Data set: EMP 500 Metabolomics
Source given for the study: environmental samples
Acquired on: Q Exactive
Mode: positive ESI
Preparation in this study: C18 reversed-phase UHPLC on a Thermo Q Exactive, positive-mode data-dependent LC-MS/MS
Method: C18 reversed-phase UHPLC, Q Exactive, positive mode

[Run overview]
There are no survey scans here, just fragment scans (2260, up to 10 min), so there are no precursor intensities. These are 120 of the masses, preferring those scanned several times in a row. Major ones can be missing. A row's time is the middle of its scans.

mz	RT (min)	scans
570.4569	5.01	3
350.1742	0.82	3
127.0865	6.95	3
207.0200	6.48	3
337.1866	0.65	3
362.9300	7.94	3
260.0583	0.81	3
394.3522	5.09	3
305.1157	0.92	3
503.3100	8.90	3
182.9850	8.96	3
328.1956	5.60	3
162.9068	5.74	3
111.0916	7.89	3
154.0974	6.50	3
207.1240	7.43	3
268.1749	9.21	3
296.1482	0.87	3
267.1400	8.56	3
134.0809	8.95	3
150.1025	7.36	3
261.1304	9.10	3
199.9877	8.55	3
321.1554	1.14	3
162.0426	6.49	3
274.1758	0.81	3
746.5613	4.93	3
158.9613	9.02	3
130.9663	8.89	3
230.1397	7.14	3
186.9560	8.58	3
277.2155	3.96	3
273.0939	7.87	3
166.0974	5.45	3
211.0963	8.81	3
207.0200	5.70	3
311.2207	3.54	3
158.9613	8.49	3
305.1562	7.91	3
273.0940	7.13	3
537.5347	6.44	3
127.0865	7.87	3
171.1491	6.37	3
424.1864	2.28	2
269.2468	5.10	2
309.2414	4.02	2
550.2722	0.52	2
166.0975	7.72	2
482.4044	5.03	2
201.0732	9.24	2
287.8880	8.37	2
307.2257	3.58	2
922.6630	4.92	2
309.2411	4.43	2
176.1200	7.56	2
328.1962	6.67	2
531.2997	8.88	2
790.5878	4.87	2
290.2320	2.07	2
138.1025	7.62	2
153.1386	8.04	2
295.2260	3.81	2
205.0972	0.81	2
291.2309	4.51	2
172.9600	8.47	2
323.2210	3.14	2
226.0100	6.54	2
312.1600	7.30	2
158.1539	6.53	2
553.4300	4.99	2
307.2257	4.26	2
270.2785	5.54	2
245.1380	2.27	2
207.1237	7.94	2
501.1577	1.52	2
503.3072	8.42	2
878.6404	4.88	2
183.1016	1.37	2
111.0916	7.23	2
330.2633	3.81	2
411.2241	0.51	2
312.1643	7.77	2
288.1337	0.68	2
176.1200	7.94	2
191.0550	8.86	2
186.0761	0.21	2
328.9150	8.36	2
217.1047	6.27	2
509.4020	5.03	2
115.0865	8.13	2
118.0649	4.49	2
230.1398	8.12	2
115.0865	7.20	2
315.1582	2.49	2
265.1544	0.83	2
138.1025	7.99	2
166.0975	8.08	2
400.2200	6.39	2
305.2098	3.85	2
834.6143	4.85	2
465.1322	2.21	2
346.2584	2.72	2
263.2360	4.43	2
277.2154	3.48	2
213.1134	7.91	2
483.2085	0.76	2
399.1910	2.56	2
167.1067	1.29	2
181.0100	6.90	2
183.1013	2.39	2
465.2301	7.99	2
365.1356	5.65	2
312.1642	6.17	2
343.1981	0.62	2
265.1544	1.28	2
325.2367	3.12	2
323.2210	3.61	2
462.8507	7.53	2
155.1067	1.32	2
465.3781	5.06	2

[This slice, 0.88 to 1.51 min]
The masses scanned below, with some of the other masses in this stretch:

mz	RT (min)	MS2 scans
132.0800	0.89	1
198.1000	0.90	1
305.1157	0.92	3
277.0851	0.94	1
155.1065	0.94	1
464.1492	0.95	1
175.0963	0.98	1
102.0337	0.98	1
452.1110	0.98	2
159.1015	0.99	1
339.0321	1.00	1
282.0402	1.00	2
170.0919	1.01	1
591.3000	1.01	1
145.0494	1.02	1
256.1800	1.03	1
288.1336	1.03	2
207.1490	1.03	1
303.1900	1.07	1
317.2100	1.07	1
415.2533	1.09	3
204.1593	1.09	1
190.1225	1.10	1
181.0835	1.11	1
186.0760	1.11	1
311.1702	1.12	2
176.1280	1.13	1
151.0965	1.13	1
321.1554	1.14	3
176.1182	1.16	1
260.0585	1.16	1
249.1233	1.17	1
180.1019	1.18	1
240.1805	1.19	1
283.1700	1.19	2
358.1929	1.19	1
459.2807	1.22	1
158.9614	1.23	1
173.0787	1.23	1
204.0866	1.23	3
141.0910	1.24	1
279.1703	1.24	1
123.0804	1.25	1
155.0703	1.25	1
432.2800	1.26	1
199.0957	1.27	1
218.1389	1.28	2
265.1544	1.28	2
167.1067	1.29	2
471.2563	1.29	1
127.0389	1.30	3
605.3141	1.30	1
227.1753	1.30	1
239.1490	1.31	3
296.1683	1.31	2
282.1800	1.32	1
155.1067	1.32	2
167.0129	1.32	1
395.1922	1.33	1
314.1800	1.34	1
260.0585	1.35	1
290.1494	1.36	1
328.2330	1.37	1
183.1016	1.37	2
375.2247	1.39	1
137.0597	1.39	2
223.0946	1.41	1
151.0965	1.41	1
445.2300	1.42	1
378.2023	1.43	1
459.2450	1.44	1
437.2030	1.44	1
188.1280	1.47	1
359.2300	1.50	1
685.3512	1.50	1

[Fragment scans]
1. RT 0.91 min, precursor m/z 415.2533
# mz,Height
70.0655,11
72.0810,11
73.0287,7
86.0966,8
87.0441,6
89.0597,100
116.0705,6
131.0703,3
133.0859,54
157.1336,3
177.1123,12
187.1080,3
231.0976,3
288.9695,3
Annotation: Small ions: 116.0705 C5H10NO2+, 89.0597 C4H9O2+, 87.0441 C4H7O2+, 86.0966 C5H12N+, 73.0287 C3H5O2+, 72.0810 C4H10N+, 70.0655 C4H8N+. Often a marker: 89.0597 (polyethylene glycol unit); isomers are possible.

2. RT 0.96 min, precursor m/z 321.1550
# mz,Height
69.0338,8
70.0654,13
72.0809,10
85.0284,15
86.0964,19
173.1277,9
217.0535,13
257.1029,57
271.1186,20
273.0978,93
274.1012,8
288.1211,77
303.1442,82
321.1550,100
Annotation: C15H21N4O4+; most likely C15H20N4O4 as [M+H]+. No structure assigned.
Peak formulas, by exact mass:
  69.0338 C4H5O+
  70.0654 C4H8N+
  72.0809 C4H10N+
  85.0284 C4H5O2+
  86.0964 C5H12N+
  173.1277 C8H17N2O2+
  257.1029 C13H13N4O2+
  271.1186 C14H15N4O2+
  273.0978 C13H13N4O3+
  288.1211 C14H16N4O3+•
  303.1442 C15H19N4O3+ (loss of H2O)
  321.1550 C15H21N4O4+ (precursor)

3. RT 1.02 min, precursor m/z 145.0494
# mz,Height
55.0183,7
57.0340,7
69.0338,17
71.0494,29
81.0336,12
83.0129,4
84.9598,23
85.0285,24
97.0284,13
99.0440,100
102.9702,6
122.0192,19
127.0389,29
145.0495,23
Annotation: Level 3: related to the [M+H-H2O]+ ion of Monomethyl glutaric acid, COC(=O)CCCC(=O)O, with +O (+15.9949 Da). Ion formula C6H9O4+. Likely change: an extra oxygen (hydroxylated or oxidized form). Treat the relationship as a lead only.
Peak formulas, by exact mass:
  55.0183 C3H3O+ (loss of C3H6O3)
  57.0340 C3H5O+ (loss of C3H4O3)
  69.0338 C4H5O+ (loss of C2H4O3)
  71.0494 C4H7O+ (loss of C2H2O3)
  81.0336 C5H5O+ (loss of CH2O2 + H2O)
  85.0285 C4H5O2+ (loss of C2H4O2)
  97.0284 C5H5O2+ (loss of CH4O2)
  99.0440 C5H7O2+ (loss of CH2O2)
  127.0389 C6H7O3+ (loss of H2O)
  145.0495 C6H9O4+ (precursor)

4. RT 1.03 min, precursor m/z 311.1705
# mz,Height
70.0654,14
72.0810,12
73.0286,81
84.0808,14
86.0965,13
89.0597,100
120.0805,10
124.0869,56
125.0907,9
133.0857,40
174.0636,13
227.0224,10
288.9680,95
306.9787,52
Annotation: Small ions: 120.0805 C8H10N+, 89.0597 C4H9O2+, 86.0965 C5H12N+, 84.0808 C5H10N+, 73.0286 C3H5O2+, 72.0810 C4H10N+, 70.0654 C4H8N+. Often a marker: 89.0597 (polyethylene glycol unit); isomers are possible.

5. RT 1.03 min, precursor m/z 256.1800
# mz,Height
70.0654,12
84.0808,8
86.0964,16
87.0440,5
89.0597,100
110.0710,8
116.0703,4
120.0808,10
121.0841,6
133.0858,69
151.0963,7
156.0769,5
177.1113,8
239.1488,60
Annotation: Small ions: 120.0808 C8H10N+, 110.0710 C5H8N3+, 86.0964 C5H12N+, 84.0808 C5H10N+, 70.0654 C4H8N+. Often a marker: 86.0964 (leucine or isoleucine immonium); isomers are possible.

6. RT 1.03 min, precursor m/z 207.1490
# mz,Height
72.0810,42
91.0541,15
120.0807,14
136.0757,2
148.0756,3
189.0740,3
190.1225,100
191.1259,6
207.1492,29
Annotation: C12H19N2O+; most likely C12H18N2O as [M+H]+. No structure assigned. Likely class: Benzene and substituted derivatives.
Peak formulas, by exact mass:
  72.0810 C4H10N+
  91.0541 C7H7+
  120.0807 C8H10N+ (loss of C4H9NO)
  190.1225 C12H16NO+ (loss of NH3)
  207.1492 C12H19N2O+ (precursor)
Chance of each structure for C12H18N2O [M+H]+:
  N-(4-aminobutyl)-2-phenylacetamide, NCCCCNC(=O)Cc1ccccc1 (in silico) (0.22)
  something else (0.78)

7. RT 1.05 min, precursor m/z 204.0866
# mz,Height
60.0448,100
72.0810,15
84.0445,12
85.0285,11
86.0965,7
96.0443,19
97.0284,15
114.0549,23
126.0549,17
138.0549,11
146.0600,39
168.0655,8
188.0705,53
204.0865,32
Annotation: The ion is C8H14NO5+. Possibly formed in the source.
Peak formulas, by exact mass:
  60.0448 C2H6NO+
  72.0810 C4H10N+
  84.0445 C4H6NO+
  85.0285 C4H5O2+
  86.0965 C5H12N+
  96.0443 C5H6NO+
  97.0284 C5H5O2+
  114.0549 C5H8NO2+ (loss of C3H6O3)
  126.0549 C6H8NO2+ (loss of C2H6O3)
  138.0549 C7H8NO2+
  168.0655 C8H10NO3+ (loss of 2 H2O)
  204.0865 C8H14NO5+ (precursor)

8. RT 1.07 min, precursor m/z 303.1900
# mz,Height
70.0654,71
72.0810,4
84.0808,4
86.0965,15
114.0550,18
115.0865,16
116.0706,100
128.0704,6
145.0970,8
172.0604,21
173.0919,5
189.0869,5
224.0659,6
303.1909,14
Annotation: Best ion formula, uncertain: C14H27N2O5+. Likely class: Carboxylic acids and derivatives.
Peak formulas, by exact mass:
  70.0654 C4H8N+
  72.0810 C4H10N+
  86.0965 C5H12N+
  114.0550 C5H8NO2+
  115.0865 C5H11N2O+
  116.0706 C5H10NO2+
  128.0704 C6H10NO2+
  145.0970 C6H13N2O2+
  172.0604 C7H10NO4+
  173.0919 C7H13N2O3+
  189.0869 C7H13N2O4+
  303.1909 C14H27N2O5+ (precursor)
Chance of each structure for C14H26N2O5 [M+H]+:
  9-[[(1S)-4-amino-1-carboxybutyl]amino]-9-oxononanoic acid, NCCCC(NC(=O)CCCCCCCC(=O)O)C(=O)O (0.40)
  something else (0.60)

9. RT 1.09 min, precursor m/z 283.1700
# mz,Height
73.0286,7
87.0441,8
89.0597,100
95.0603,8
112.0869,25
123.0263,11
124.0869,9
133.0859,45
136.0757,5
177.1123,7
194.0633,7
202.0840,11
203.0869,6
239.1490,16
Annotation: Small ions: 95.0603 C5H7N2+, 89.0597 C4H9O2+, 87.0441 C4H7O2+, 73.0286 C3H5O2+. Often a marker: 89.0597 (polyethylene glycol unit); isomers are possible.

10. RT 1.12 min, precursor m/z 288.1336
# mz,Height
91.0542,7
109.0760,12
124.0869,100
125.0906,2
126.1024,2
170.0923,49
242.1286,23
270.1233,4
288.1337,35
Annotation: The ion is C15H18N3O3+. Likely class: Carboxylic acids and derivatives.
Peak formulas, by exact mass:
  91.0542 C7H7+
  109.0760 C6H9N2+
  124.0869 C6H10N3+
  170.0923 C7H12N3O2+
  242.1286 C14H16N3O+ (loss of CH2O2)
  270.1233 C15H16N3O2+ (loss of H2O)
  288.1337 C15H18N3O3+ (precursor)

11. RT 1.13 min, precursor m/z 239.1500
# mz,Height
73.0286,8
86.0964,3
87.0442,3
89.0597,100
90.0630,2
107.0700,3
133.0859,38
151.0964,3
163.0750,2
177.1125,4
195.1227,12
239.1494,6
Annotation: Likely pentaethylene glycol, OCCOCCOCCOCCOCCO (C10H22O6, [M+H]+).
Peak formulas, by exact mass:
  73.0286 C3H5O2+
  89.0597 C4H9O2+ (piece *CCOCCO)
  133.0859 C6H13O3+ (piece *CCOCCOCCO)
  195.1227 C8H19O5+ (loss of C2H4O)
  239.1494 C10H23O6+ (precursor)
Chance of each structure for C10H22O6 [M+H]+:
  pentaethylene glycol, OCCOCCOCCOCCOCCO (0.87)
  something else (0.13)

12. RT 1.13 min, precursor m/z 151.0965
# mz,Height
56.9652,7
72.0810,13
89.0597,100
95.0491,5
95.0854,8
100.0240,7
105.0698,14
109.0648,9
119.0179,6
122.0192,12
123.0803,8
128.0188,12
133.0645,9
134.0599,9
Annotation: C6H15O4+; most likely C6H14O4 as [M+H]+. No structure assigned.
Peak formulas, by exact mass:
  89.0597 C4H9O2+ (loss of C2H6O2)
Chance of each structure for C6H14O4 [M+H]+:
  Triethylene glycol, OCCOCCOCCO (0.13)
  something else (0.87)

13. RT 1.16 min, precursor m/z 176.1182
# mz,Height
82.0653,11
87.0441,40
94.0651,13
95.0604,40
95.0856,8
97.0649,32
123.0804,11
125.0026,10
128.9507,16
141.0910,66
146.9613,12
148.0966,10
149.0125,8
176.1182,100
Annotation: Best ion formula, uncertain: C10H14N3+. This spectrum alone may not be enough to confirm it.

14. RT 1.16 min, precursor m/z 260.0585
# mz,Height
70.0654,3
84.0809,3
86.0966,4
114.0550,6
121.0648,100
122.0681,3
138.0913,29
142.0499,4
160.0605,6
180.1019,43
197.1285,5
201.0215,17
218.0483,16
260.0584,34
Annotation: Likely [4-(2-acetamidoethyl)phenyl] hydrogen sulfate, CC(=O)NCCc1ccc(OS(=O)(=O)O)cc1 (C10H13NO5S, [M+H]+). Likely class: Organic sulfuric acids and derivatives.
Peak formulas, by exact mass:
  114.0550 C5H8NO2+
  121.0648 C8H9O+
  138.0913 C8H12NO+
  142.0499 C6H8NO3+
  160.0605 C6H10NO4+ (loss of C4H4OS)
  180.1019 C10H14NO2+ (piece *Oc1ccc(CCNC(C)=O)cc1)
  201.0215 C8H9O4S+ (piece *CCc1ccc(OS(=O)(=O)O)cc1)
  218.0483 C8H12NO4S+ (loss of C2H2O)
  260.0584 C10H14NO5S+ (precursor)
Chance of each structure for C10H13NO5S [M+H]+:
  [4-(2-acetamidoethyl)phenyl] hydrogen sulfate, CC(=O)NCCc1ccc(OS(=O)(=O)O)cc1 (0.73)
  something else (0.27)

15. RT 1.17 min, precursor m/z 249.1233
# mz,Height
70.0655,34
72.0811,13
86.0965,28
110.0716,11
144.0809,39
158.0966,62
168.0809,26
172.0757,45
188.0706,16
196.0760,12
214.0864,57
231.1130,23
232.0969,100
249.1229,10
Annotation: The ion is C13H17N2O3+.
Peak formulas, by exact mass:
  70.0655 C4H8N+
  72.0811 C4H10N+
  86.0965 C5H12N+
  144.0809 C10H10N+
  158.0966 C11H12N+ (loss of C2H5NO3)
  168.0809 C12H10N+
  172.0757 C11H10NO+ (loss of C2H7NO2)
  188.0706 C11H10NO2+ (loss of C2H7NO)
  196.0760 C13H10NO+ (loss of 2 H2O + NH3)
  214.0864 C13H12NO2+ (loss of H2O + NH3)
  231.1130 C13H15N2O2+ (loss of H2O)
  232.0969 C13H14NO3+ (loss of NH3)
  249.1229 C13H17N2O3+ (precursor)
Chance of each structure for C13H16N2O3 [M+H]+:
  2-amino-3-[2-(2-hydroxyethyl)-1H-indol-3-yl]propanoic acid, NC(Cc1c(CCO)[nH]c2ccccc12)C(=O)O (0.20)
  something else (0.80)

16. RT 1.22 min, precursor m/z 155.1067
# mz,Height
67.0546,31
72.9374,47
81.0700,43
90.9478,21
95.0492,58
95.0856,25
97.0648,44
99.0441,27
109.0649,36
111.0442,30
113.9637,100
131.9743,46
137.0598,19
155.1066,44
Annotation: C9H15O2+; most likely C9H14O2 as [M+H]+. No structure assigned.
Peak formulas, by exact mass:
  67.0546 C5H7+ (loss of C4H8O2)
  81.0700 C6H9+ (loss of C3H6O2)
  95.0492 C6H7O+ (loss of C3H8O)
  95.0856 C7H11+ (loss of C2H4O2)
  97.0648 C6H9O+ (loss of C3H6O)
  99.0441 C5H7O2+ (loss of C4H8)
  109.0649 C7H9O+ (loss of C2H6O)
  111.0442 C6H7O2+ (loss of C3H8)
  155.1066 C9H15O2+ (precursor)

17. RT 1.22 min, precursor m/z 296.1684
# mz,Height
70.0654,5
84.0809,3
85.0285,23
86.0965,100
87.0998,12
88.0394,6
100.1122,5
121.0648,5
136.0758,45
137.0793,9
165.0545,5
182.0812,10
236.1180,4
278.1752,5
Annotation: [M+H]+ of C15H22N2O4; a weak lead is H-Leu-Tyr-OH, CC(C)CC(N)C(=O)NC(Cc1ccc(O)cc1)C(=O)O or something close to it. The selected precursor is its M+1 isotope peak.

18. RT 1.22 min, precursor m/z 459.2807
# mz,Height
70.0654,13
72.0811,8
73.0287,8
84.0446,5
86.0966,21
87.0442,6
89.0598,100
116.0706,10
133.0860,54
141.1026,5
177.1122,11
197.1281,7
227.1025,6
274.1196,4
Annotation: Tentative formulas, best first: C21H39N4O7+ 0.10. Small ions: 116.0706 C5H10NO2+, 89.0598 C4H9O2+, 87.0442 C4H7O2+, 86.0966 C5H12N+, 84.0446 C4H6NO+, 73.0287 C3H5O2+, 72.0811 C4H10N+, 70.0654 C4H8N+. Often a marker: 89.0598 (polyethylene glycol unit), 86.0966 (leucine or isoleucine immonium); isomers are possible.

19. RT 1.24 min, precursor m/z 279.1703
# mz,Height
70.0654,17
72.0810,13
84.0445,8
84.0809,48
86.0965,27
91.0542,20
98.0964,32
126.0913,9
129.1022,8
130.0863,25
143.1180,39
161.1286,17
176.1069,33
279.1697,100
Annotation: C15H23N2O3+; most likely C15H22N2O3 as [M+H]+. No structure assigned.
Peak formulas, by exact mass:
  70.0654 C4H8N+
  72.0810 C4H10N+
  84.0445 C4H6NO+
  84.0809 C5H10N+
  86.0965 C5H12N+
  91.0542 C7H7+
  98.0964 C6H12N+
  126.0913 C7H12NO+
  129.1022 C6H13N2O+
  130.0863 C6H12NO2+
  143.1180 C7H15N2O+
  161.1286 C7H17N2O2+
  176.1069 C11H14NO+
  279.1697 C15H23N2O3+ (precursor)

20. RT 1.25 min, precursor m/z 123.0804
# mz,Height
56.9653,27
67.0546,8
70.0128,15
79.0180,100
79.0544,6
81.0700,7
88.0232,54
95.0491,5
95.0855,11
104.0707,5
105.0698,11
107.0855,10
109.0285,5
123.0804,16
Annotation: C8H11O+; most likely C8H10O as [M+H]+. No structure assigned.
Peak formulas, by exact mass:
  67.0546 C5H7+ (loss of C3H4O)
  79.0180 C5H3O+ (loss of C3H8)
  79.0544 C6H7+ (loss of C2H4O)
  81.0700 C6H9+ (loss of C2H2O)
  95.0491 C6H7O+ (loss of C2H4)
  95.0855 C7H11+ (loss of CO)
  105.0698 C8H9+ (loss of H2O)
  123.0804 C8H11O+ (precursor)

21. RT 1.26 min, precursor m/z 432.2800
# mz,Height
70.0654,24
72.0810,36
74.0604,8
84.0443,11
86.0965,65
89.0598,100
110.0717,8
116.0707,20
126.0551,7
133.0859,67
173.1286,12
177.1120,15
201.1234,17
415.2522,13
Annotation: The ion is C18H42NO10+. Likely class: Organooxygen compounds.
Peak formulas, by exact mass:
  89.0598 C4H9O2+
  133.0859 C6H13O3+
  177.1120 C8H17O4+
  415.2522 C18H39O10+ (loss of NH3)

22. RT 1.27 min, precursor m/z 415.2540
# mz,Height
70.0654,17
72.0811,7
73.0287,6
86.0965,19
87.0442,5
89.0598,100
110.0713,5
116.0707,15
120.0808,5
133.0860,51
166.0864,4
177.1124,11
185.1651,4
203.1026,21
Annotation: Tentative formulas, best first: C19H35N4O6+ 0.15. Small ions: 116.0707 C5H10NO2+, 89.0598 C4H9O2+, 87.0442 C4H7O2+, 86.0965 C5H12N+, 73.0287 C3H5O2+, 72.0811 C4H10N+, 70.0654 C4H8N+. Often a marker: 89.0598 (polyethylene glycol unit), 86.0965 (leucine or isoleucine immonium), 70.0654 (proline immonium); isomers are possible.

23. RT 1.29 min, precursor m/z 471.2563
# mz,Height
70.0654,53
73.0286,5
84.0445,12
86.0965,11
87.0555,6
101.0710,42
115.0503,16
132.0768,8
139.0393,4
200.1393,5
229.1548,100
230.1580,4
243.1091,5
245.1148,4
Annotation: Small ions: 115.0503 C4H7N2O2+, 101.0710 C4H9N2O+, 87.0555 C3H7N2O+, 86.0965 C5H12N+, 84.0445 C4H6NO+, 73.0286 C3H5O2+, 70.0654 C4H8N+. Often a marker: 70.0654 (proline immonium); isomers are possible.

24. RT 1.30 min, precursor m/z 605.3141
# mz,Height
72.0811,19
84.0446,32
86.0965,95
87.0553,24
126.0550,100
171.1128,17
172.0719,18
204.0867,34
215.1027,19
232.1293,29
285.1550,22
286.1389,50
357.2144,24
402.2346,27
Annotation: Mass differences fit C8H13NO5 to 402.2346. Small ions: 87.0553 C3H7N2O+, 86.0965 C5H12N+, 84.0446 C4H6NO+, 72.0811 C4H10N+. Often a marker: 86.0965 (leucine or isoleucine immonium), 84.0446 (glutamate or glutamine fragment); isomers are possible.

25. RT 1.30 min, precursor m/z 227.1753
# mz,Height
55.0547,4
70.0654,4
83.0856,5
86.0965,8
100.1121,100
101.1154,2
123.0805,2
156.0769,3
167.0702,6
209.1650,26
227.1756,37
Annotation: The ion is C12H23N2O2+.
Peak formulas, by exact mass:
  55.0547 C4H7+
  83.0856 C6H11+
  86.0965 C5H12N+
  100.1121 C6H14N+
  209.1650 C12H21N2O+ (loss of H2O)
  227.1756 C12H23N2O2+ (precursor)

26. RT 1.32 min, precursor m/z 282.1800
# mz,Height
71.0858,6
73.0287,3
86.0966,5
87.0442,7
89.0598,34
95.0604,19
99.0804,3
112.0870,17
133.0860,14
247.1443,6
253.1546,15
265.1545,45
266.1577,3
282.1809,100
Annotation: The ion is C14H24N3O3+.
Peak formulas, by exact mass:
  71.0858 C5H11+
  73.0287 C3H5O2+
  86.0966 C5H12N+
  87.0442 C4H7O2+
  95.0604 C5H7N2+
  99.0804 C6H11O+
  112.0870 C5H10N3+
  247.1443 C14H19N2O2+ (loss of H2O + NH3)
  253.1546 C13H21N2O3+ (loss of CH3N)
  265.1545 C14H21N2O3+ (loss of NH3)
  282.1809 C14H24N3O3+ (precursor)
Chance of each structure for C14H23N3O3 [M+H]+:
  O=C(O)CCCCCCCC(=O)NCCc1cnc[nH]1 (in silico) (0.12)
  3-(1H-imidazol-5-yl)-2-(octanoylamino)propanoic acid, CCCCCCCC(=O)NC(Cc1cnc[nH]1)C(=O)O (0.06)
  His-C8:0, CCCCCCCC(=O)NC(Cc1ncc[nH]1)C(=O)O (0.05)
  something else (0.77)

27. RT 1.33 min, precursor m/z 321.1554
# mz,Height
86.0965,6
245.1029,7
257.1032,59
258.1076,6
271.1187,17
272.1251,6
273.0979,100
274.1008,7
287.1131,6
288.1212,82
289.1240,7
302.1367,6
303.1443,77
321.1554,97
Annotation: C15H21N4O4+; most likely C15H20N4O4 as [M+H]+. No structure assigned.
Peak formulas, by exact mass:
  86.0965 C5H12N+
  245.1029 C12H13N4O2+ (loss of C3H8O2)
  257.1032 C13H13N4O2+
  271.1187 C14H15N4O2+
  273.0979 C13H13N4O3+
  287.1131 C14H15N4O3+
  288.1212 C14H16N4O3+•
  303.1443 C15H19N4O3+ (loss of H2O)
  321.1554 C15H21N4O4+ (precursor)

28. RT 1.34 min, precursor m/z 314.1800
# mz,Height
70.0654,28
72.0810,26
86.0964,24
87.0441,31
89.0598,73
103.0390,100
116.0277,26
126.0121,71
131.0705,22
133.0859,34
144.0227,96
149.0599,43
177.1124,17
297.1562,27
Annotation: Best ion formula, uncertain: C12H28NO8+.
Peak formulas, by exact mass:
  70.0654 C4H8N+
  72.0810 C4H10N+
  86.0964 C5H12N+
  87.0441 C4H7O2+
  89.0598 C4H9O2+
  103.0390 C4H7O3+
  131.0705 C6H11O3+
  133.0859 C6H13O3+
  149.0599 C9H9O2+
  177.1124 C8H17O4+

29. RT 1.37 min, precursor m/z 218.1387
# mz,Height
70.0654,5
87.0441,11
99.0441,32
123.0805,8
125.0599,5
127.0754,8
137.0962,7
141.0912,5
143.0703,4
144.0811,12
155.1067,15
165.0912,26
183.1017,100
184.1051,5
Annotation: The ion is C10H20NO4+.
Peak formulas, by exact mass:
  87.0441 C4H7O2+
  99.0441 C5H7O2+
  123.0805 C8H11O+
  125.0599 C7H9O2+
  127.0754 C7H11O2+ (loss of C3H9NO2)
  137.0962 C9H13O+
  141.0912 C8H13O2+ (loss of C2H7NO2)
  155.1067 C9H15O2+ (loss of CH5NO2)
  165.0912 C10H13O2+ (loss of 2 H2O + NH3)
  183.1017 C10H15O3+ (loss of H2O + NH3)

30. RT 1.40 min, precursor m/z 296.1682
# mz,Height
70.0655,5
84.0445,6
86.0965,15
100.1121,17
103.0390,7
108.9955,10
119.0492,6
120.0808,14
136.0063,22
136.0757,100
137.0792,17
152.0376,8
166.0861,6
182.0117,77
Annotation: [M+H]+ of C15H22N2O4; a weak lead is H-Tyr-Leu-OH, CC(C)CC(NC(=O)C(N)Cc1ccc(O)cc1)C(=O)O or something close to it. The selected precursor is its M+1 isotope peak.

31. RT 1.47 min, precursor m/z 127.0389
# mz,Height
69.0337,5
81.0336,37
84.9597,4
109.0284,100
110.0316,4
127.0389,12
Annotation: The ion is C6H7O3+.
Peak formulas, by exact mass:
  69.0337 C4H5O+ (loss of C2H2O2)
  81.0336 C5H5O+ (loss of CH2O2)
  109.0284 C6H5O2+ (loss of H2O)
  127.0389 C6H7O3+ (precursor)

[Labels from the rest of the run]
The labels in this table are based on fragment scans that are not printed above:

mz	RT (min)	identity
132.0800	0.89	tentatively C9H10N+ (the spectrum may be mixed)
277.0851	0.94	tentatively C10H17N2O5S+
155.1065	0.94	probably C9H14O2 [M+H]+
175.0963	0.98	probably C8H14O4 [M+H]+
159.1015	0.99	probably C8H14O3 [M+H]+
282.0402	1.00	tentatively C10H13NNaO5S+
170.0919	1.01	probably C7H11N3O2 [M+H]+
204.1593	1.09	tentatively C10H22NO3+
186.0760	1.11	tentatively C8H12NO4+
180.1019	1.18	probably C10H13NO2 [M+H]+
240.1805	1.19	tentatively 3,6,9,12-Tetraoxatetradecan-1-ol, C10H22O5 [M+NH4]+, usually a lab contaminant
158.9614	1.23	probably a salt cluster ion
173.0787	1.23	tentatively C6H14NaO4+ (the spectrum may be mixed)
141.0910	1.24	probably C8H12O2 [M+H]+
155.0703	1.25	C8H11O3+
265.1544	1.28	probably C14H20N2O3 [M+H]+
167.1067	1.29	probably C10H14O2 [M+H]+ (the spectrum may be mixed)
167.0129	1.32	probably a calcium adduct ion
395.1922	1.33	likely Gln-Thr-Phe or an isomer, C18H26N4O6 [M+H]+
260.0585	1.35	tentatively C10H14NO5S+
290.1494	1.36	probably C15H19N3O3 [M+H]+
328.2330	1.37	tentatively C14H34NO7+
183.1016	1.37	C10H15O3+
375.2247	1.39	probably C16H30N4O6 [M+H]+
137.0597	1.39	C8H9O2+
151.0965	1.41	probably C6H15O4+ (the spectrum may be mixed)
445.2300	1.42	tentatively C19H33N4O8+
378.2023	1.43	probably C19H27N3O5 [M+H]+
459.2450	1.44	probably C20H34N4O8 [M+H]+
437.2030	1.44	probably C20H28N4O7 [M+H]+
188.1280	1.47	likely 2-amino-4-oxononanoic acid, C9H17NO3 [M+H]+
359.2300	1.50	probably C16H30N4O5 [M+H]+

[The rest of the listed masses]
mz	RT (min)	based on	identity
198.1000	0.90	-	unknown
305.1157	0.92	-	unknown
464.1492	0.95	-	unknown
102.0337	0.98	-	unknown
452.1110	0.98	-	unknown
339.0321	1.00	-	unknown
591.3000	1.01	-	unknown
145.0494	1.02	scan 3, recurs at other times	C6H9O4+ (perhaps background, or a peak's tail)
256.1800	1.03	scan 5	unknown
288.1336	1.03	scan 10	C15H18N3O3+
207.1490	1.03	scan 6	probably C12H18N2O [M+H]+
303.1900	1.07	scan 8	tentatively C14H27N2O5+
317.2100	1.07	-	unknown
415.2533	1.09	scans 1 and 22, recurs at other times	unknown (perhaps background, or a peak's tail)
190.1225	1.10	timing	probably [M+H-NH3]+ of the molecule that gives 207.1490 (C12H18N2O)
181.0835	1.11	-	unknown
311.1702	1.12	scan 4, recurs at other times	unknown (perhaps background, or a peak's tail)
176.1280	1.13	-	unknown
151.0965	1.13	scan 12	probably C6H14O4 [M+H]+
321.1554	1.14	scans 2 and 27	probably C15H20N4O4 [M+H]+
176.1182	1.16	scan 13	tentatively C10H14N3+
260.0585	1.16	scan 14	likely [4-(2-acetamidoethyl)phenyl] hydrogen sulfate, C10H13NO5S [M+H]+
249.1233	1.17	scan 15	C13H17N2O3+
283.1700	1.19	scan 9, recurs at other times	unknown (perhaps background, or a peak's tail)
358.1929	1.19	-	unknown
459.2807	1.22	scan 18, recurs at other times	unknown (perhaps background, or a peak's tail)
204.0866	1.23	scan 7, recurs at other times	C8H14NO5+ (perhaps background, or a peak's tail)
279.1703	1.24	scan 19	probably C15H22N2O3 [M+H]+
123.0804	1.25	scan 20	probably C8H10O [M+H]+
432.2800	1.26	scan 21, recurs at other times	C18H42NO10+ (perhaps background, or a peak's tail)
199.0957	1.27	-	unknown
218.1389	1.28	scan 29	C10H20NO4+
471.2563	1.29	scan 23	unknown
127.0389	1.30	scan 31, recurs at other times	C6H7O3+ (perhaps background, or a peak's tail)
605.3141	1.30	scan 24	unknown
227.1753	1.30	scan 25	C12H23N2O2+
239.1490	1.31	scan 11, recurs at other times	likely pentaethylene glycol, C10H22O6 [M+H]+, usually a lab contaminant (perhaps background, or a peak's tail)
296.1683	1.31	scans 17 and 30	perhaps an isotope peak of C15H23N2O4+
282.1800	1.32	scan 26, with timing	probably [M+NH4]+ of the molecule that gives 265.1544 (C14H20N2O3)
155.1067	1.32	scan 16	probably C9H14O2 [M+H]+
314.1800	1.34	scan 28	tentatively C12H28NO8+
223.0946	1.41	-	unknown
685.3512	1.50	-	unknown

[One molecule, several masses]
- At 1.03 min, 2 masses probably come from one molecule, C12H18N2O: 207.1490 [M+H]+ and 190.1225 [M+H-NH3]+.
- At 1.28 min, 2 masses probably come from one molecule, C14H20N2O3: 265.1544 [M+H]+ and 282.1800 [M+NH4]+.